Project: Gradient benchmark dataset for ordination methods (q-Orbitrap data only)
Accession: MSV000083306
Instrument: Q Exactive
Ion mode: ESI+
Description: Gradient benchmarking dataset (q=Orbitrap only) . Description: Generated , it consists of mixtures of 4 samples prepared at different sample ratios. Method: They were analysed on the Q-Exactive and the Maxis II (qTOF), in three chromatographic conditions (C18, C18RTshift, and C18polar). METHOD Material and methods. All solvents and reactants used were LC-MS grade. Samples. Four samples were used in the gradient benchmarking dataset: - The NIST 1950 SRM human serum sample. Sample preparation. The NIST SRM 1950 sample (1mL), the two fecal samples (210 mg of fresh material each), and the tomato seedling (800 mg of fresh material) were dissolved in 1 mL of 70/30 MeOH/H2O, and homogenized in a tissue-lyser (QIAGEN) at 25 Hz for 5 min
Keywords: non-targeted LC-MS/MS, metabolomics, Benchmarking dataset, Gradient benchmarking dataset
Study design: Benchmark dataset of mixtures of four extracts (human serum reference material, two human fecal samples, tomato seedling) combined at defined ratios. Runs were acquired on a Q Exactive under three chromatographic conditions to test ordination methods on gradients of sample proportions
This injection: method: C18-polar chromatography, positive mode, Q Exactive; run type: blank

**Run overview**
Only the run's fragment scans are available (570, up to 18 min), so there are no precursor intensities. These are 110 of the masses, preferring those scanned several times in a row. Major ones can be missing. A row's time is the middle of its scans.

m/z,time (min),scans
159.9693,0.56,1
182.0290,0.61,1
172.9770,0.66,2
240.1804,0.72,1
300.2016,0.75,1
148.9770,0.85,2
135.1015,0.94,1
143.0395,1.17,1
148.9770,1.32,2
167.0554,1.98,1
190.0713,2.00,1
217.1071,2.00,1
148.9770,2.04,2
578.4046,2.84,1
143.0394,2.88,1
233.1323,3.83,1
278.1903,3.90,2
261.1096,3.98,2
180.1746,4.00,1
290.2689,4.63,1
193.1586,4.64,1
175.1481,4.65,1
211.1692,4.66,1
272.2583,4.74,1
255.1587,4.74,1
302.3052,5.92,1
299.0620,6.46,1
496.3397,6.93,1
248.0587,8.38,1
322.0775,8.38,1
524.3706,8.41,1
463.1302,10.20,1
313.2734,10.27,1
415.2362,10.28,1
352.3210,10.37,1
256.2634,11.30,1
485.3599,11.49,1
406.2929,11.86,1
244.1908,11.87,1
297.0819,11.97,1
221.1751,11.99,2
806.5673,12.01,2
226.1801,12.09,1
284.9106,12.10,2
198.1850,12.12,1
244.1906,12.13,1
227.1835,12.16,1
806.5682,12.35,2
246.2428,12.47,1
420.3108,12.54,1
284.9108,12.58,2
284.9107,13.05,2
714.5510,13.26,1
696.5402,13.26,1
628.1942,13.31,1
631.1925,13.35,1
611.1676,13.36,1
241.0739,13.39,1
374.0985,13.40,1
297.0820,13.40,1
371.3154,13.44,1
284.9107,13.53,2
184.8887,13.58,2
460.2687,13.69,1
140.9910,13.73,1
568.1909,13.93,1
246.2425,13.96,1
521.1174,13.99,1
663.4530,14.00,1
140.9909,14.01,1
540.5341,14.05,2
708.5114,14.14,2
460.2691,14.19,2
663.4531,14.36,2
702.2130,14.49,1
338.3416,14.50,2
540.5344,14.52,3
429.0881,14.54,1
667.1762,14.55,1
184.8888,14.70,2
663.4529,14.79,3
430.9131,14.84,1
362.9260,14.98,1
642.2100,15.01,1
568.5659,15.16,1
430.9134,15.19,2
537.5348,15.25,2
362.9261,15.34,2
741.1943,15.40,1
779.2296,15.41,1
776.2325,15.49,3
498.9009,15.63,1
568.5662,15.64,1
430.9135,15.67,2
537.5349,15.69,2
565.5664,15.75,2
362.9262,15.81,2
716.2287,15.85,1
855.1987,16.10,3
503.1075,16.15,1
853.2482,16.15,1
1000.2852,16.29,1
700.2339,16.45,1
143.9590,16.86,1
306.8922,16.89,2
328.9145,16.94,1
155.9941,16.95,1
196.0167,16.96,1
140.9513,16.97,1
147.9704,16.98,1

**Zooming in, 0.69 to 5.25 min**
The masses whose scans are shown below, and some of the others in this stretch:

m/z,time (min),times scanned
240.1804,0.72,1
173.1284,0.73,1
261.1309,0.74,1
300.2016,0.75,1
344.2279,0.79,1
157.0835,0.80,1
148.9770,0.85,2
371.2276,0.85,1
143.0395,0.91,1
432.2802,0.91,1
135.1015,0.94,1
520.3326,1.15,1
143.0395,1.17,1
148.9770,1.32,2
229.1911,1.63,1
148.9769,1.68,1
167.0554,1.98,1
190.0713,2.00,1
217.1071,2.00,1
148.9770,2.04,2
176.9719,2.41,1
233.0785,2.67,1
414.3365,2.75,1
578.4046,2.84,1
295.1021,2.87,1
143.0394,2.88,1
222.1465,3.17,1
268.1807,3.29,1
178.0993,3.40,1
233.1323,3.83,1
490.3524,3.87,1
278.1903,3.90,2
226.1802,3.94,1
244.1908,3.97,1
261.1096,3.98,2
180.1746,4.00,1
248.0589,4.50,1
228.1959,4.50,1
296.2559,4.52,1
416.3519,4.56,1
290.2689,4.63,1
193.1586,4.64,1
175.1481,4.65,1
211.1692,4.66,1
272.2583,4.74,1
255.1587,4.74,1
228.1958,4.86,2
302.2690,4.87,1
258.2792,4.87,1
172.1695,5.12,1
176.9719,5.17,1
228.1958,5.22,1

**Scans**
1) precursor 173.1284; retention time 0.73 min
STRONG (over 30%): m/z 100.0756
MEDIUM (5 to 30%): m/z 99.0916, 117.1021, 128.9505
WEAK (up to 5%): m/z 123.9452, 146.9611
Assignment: Assigned ions: 117.1021 C5H13N2O+, 100.0756 C5H10NO+, 99.0916 C5H11N2+. Tentatively N-[2-(propanoylamino)ethyl]propanamide, CCC(=O)NCCNC(=O)CC (C8H16N2O2, [M+H]+). Confidence 0.52. Likely class: Carboxylic acids and derivatives.
Structure candidates for C8H16N2O2 [M+H]+, most likely first:
N-[2-(propanoylamino)ethyl]propanamide, CCC(=O)NCCNC(=O)CC: 0.52
other: 0.48

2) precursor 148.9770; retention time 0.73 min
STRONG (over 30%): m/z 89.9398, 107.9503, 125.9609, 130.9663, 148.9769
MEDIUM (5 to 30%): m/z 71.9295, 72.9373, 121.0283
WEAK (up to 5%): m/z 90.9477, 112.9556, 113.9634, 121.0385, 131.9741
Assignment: Likely inorganic or metal-containing ion. Confidence 0.80.

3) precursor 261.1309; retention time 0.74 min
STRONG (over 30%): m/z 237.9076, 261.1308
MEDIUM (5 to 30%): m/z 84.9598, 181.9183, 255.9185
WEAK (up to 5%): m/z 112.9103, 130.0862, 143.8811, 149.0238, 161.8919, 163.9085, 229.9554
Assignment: Likely inorganic or metal-containing ion. Confidence 0.80.

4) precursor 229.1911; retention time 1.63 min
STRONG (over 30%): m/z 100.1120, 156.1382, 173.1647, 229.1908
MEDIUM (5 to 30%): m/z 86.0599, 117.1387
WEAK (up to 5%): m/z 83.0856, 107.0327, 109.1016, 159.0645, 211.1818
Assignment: Peaks explained: 173.1647 C9H21N2O+, 156.1382 C9H18NO+, 100.1120 C6H14N+. [M+H]+ of C12H24N2O2; a weak lead is N-[6-(propanoylamino)hexyl]propanamide, CCC(=O)NCCCCCCNC(=O)CC or something close to it. Confidence 0.52. Likely class: Carboxylic acids and derivatives.
Structure candidates for C12H24N2O2 [M+H]+, most likely first:
N-[6-(propanoylamino)hexyl]propanamide, CCC(=O)NCCCCCCNC(=O)CC: 0.43
other: 0.57

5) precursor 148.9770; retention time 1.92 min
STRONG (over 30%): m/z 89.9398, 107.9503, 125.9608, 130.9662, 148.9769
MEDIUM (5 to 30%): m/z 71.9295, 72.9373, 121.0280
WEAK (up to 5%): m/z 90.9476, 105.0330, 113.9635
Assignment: Likely inorganic or metal-containing ion. Confidence 0.80.

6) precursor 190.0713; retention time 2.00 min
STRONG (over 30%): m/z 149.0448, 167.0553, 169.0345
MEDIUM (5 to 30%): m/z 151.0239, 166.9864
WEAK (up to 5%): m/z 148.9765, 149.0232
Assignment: Likely siloxane background ion. Confidence 0.95.

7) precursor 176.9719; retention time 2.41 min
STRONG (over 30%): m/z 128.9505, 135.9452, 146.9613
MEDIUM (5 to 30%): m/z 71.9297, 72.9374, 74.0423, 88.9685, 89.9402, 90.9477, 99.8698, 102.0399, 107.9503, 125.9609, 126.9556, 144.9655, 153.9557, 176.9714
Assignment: Likely inorganic or metal-containing ion. Confidence 0.80.

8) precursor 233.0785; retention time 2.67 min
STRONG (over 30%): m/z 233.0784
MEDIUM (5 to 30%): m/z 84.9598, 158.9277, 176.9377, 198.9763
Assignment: Ion formula C11H14NaO4+; adduct and structure open. This ion alone may not settle the call.

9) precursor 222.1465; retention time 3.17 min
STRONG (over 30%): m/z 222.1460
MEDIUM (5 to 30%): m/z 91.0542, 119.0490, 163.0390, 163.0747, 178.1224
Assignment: Tentative composition C11H21NNaO2+.

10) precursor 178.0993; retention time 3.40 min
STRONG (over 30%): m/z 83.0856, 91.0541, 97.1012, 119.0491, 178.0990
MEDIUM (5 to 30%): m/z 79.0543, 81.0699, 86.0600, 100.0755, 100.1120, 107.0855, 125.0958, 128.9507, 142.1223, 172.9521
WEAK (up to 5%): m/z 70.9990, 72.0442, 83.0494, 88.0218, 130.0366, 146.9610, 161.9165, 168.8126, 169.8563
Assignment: Assigned ions: 97.1012 C7H13+, 86.0600 C4H8NO+, 83.0856 C6H11+. [M+H]+ of C8H16ClNO; a weak lead is 8-chlorooctanamide, NC(=O)CCCCCCCCl or something close to it. Confidence 0.51.
Structure candidates for C8H16ClNO [M+H]+, most likely first:
8-chlorooctanamide, NC(=O)CCCCCCCCl: 0.32
other: 0.68

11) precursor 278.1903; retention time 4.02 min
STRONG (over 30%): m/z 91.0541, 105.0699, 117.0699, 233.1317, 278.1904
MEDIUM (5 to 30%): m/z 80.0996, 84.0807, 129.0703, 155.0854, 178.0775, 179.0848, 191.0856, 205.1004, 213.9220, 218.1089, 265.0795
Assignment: Losses: C2H7N (dimethylamine or ethylamine) to 233.1317. Characteristic ions: 91.0541 benzyl/tropylium. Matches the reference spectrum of Amitriptyline. Formula C20H23N, ion [M+H]+, structure CN(C)CCC=C1c2ccccc2CCc2ccccc21. Compound class: Dibenzocycloheptenes.

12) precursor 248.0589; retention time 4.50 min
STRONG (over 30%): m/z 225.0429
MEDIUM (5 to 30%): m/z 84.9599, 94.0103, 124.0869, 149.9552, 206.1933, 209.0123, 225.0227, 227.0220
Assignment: Likely siloxane background ion. Confidence 0.95.

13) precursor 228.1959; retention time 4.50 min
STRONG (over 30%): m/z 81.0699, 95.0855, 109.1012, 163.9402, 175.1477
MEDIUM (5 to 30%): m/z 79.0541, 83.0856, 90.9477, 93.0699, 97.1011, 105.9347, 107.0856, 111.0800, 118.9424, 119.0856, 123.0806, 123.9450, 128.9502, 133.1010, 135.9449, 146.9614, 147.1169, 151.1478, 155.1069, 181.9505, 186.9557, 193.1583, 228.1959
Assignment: Fragments: 109.1012 C8H13+, 95.0855 C7H11+, 81.0699 C6H9+. Ion formula C13H26NO2+; adduct and structure open. Confidence 1.00.

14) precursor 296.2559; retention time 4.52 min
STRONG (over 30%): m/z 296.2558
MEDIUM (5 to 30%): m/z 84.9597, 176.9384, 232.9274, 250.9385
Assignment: Likely inorganic or metal-containing ion. Confidence 0.80.

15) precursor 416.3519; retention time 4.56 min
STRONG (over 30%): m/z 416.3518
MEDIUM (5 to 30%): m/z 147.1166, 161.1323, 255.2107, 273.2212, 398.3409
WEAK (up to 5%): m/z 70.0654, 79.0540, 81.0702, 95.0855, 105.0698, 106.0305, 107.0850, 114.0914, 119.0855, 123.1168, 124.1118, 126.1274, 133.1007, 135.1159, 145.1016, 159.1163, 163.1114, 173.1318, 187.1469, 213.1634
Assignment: Fragment formulas: 398.3409 C27H44NO+, 273.2212 C19H29O+, 255.2107 C19H27+, 161.1323 C12H17+. Level 2: Tomatidine | C27H45NO2 | [M+H]+ | CC1CCC2(NC1)OC1CC3C4CCC5CC(O)CCC5(C)C4CCC3(C)C1C2C. Belongs to Steroids and steroid derivatives.

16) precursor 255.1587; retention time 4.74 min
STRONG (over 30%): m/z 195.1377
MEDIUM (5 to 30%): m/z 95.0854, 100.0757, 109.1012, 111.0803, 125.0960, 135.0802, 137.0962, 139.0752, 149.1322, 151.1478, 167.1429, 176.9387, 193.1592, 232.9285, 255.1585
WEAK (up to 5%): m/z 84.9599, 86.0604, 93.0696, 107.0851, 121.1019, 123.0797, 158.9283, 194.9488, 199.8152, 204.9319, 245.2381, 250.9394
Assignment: Losses from the precursor: C2H4O2 to 195.1377, C6H10O4 to 109.1012. Assigned product ions: 195.1377 C12H19O2+, 149.1322 C11H17+, 109.1012 C8H13+. C14H23O4+; most likely C14H22O4 as [M+H]+. No structure assigned. Confidence 0.88.

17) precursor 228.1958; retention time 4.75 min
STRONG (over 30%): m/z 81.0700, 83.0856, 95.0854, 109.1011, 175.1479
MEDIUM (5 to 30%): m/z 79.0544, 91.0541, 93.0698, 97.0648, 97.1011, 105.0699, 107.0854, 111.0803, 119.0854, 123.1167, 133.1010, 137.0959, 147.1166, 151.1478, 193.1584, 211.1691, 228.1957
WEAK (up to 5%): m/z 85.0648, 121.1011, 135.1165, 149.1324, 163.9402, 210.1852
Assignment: Assigned ions: 175.1479 C13H19+, 109.1011 C8H13+, 95.0854 C7H11+, 81.0700 C6H9+. Ion formula C13H26NO2+; adduct and structure open. Confidence 1.00. Likely class: Fatty Acyls.

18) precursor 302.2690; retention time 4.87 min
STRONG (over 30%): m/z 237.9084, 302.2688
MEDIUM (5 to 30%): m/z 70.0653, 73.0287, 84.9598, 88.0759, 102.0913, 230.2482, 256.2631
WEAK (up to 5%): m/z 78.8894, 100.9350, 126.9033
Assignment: Losses from the precursor: CH2O2 to 256.2631. Fragment formulas: 256.2631 C16H34NO+, 230.2482 C14H32NO+, 102.0913 C5H12NO+, 88.0759 C4H10NO+, 73.0287 C3H5O2+, 70.0653 C4H8N+. Ion formula C17H36NO3+; adduct and structure open. Confidence 1.00.

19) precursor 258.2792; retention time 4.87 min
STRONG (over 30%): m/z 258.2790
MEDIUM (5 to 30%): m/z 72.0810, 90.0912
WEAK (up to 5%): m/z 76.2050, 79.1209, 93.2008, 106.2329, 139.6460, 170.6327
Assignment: Peaks explained: 90.0912 C4H12NO+, 72.0810 C4H10N+. C16H36NO+; most likely C16H35NO as [M+H]+. No structure assigned. Confidence 0.78.

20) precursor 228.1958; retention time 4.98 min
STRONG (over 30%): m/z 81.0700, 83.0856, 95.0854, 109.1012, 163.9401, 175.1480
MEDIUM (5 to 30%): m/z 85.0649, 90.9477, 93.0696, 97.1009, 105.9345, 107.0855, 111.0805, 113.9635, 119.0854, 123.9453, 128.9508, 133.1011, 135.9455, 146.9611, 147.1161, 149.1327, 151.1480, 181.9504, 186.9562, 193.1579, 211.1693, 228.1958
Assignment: Assigned product ions: 175.1480 C13H19+, 109.1012 C8H13+, 95.0854 C7H11+. Ion formula C13H26NO2+; adduct and structure open. Confidence 1.00. Likely class: Fatty Acyls.

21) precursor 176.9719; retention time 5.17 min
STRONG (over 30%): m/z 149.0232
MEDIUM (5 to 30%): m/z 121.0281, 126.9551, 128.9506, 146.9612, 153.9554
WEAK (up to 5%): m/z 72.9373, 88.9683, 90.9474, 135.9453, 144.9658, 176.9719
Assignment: Likely inorganic or metal-containing ion. This scan alone may not settle the call. Confidence 0.78.

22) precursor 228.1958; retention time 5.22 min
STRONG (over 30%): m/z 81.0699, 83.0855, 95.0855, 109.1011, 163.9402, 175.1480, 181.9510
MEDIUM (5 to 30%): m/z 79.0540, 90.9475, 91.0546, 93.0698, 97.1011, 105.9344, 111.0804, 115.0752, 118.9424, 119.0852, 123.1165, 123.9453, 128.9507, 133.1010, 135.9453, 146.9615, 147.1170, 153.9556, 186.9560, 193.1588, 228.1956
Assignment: Fragment formulas: 175.1480 C13H19+, 133.1010 C10H13+, 109.1011 C8H13+, 95.0855 C7H11+, 83.0855 C6H11+, 81.0699 C6H9+. Ion formula C13H26NO2+; adduct and structure open. Confidence 1.00.

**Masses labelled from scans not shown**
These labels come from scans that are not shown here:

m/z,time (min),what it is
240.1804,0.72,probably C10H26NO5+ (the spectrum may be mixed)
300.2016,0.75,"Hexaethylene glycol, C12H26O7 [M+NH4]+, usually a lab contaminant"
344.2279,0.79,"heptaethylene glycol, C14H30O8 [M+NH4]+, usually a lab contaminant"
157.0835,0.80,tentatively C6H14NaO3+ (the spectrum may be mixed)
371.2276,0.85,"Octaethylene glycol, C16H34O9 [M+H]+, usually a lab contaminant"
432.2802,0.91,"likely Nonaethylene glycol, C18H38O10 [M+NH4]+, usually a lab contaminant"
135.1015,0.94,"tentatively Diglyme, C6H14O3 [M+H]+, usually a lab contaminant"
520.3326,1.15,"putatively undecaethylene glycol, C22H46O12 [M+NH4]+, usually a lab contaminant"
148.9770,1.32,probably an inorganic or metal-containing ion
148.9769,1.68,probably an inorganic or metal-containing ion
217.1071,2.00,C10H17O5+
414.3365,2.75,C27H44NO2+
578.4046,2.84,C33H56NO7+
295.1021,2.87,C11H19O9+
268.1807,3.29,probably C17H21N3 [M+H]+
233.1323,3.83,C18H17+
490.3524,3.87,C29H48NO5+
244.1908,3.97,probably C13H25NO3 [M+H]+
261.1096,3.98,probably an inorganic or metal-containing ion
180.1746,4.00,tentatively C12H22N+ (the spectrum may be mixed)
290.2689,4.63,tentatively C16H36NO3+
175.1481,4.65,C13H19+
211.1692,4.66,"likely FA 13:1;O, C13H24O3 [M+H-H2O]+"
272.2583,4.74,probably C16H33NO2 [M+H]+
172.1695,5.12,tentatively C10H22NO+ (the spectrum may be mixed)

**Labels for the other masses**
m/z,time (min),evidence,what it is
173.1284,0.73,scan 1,"tentatively N-[2-(propanoylamino)ethyl]propanamide, C8H16N2O2 [M+H]+, usually a lab contaminant"
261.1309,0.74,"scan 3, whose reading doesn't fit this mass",unlabelled
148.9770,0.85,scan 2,probably an inorganic or metal-containing ion
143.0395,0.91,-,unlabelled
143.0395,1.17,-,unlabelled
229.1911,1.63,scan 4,"tentatively N-[6-(propanoylamino)hexyl]propanamide or an isomer, C12H24N2O2 [M+H]+"
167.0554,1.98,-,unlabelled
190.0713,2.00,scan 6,probably a siloxane background ion
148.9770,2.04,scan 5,probably an inorganic or metal-containing ion
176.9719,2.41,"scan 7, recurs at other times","probably an inorganic or metal-containing ion (perhaps background, or a peak's tail)"
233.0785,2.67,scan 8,probably C11H14NaO4+
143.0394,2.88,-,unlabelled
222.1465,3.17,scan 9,tentatively C11H21NNaO2+
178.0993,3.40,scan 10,"tentatively 8-chlorooctanamide or an isomer, C8H16ClNO [M+H]+"
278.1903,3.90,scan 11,"putatively Amitriptyline, C20H23N [M+H]+"
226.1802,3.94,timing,probably [M+H-H2O]+ of the molecule that gives 244.1908 (C13H25NO3)
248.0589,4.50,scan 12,probably a siloxane background ion
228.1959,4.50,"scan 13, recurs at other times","C13H26NO2+ (perhaps background, or a peak's tail)"
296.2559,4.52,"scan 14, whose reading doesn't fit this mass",unlabelled
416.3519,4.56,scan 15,"putatively Tomatidine, C27H45NO2 [M+H]+"
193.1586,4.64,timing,probably [M+H-2H2O]+ of the molecule that gives 211.1692 (likely FA 13:1;O)
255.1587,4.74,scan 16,probably C14H22O4 [M+H]+
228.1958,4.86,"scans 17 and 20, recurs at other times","C13H26NO2+ (perhaps background, or a peak's tail)"
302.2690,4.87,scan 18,C17H36NO3+
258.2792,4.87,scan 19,probably C16H35NO [M+H]+
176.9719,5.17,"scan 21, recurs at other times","probably an inorganic or metal-containing ion (perhaps background, or a peak's tail)"
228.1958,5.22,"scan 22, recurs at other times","C13H26NO2+ (perhaps background, or a peak's tail)"

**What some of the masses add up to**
- At 3.97 min, 2 masses probably come from one molecule, C13H25NO3: 244.1908 [M+H]+ and 226.1802 [M+H-H2O]+.
- At 4.66 min, 2 masses probably come from one molecule, likely FA 13:1;O (C13H24O3): 211.1692 [M+H-H2O]+ and 193.1586 [M+H-2H2O]+.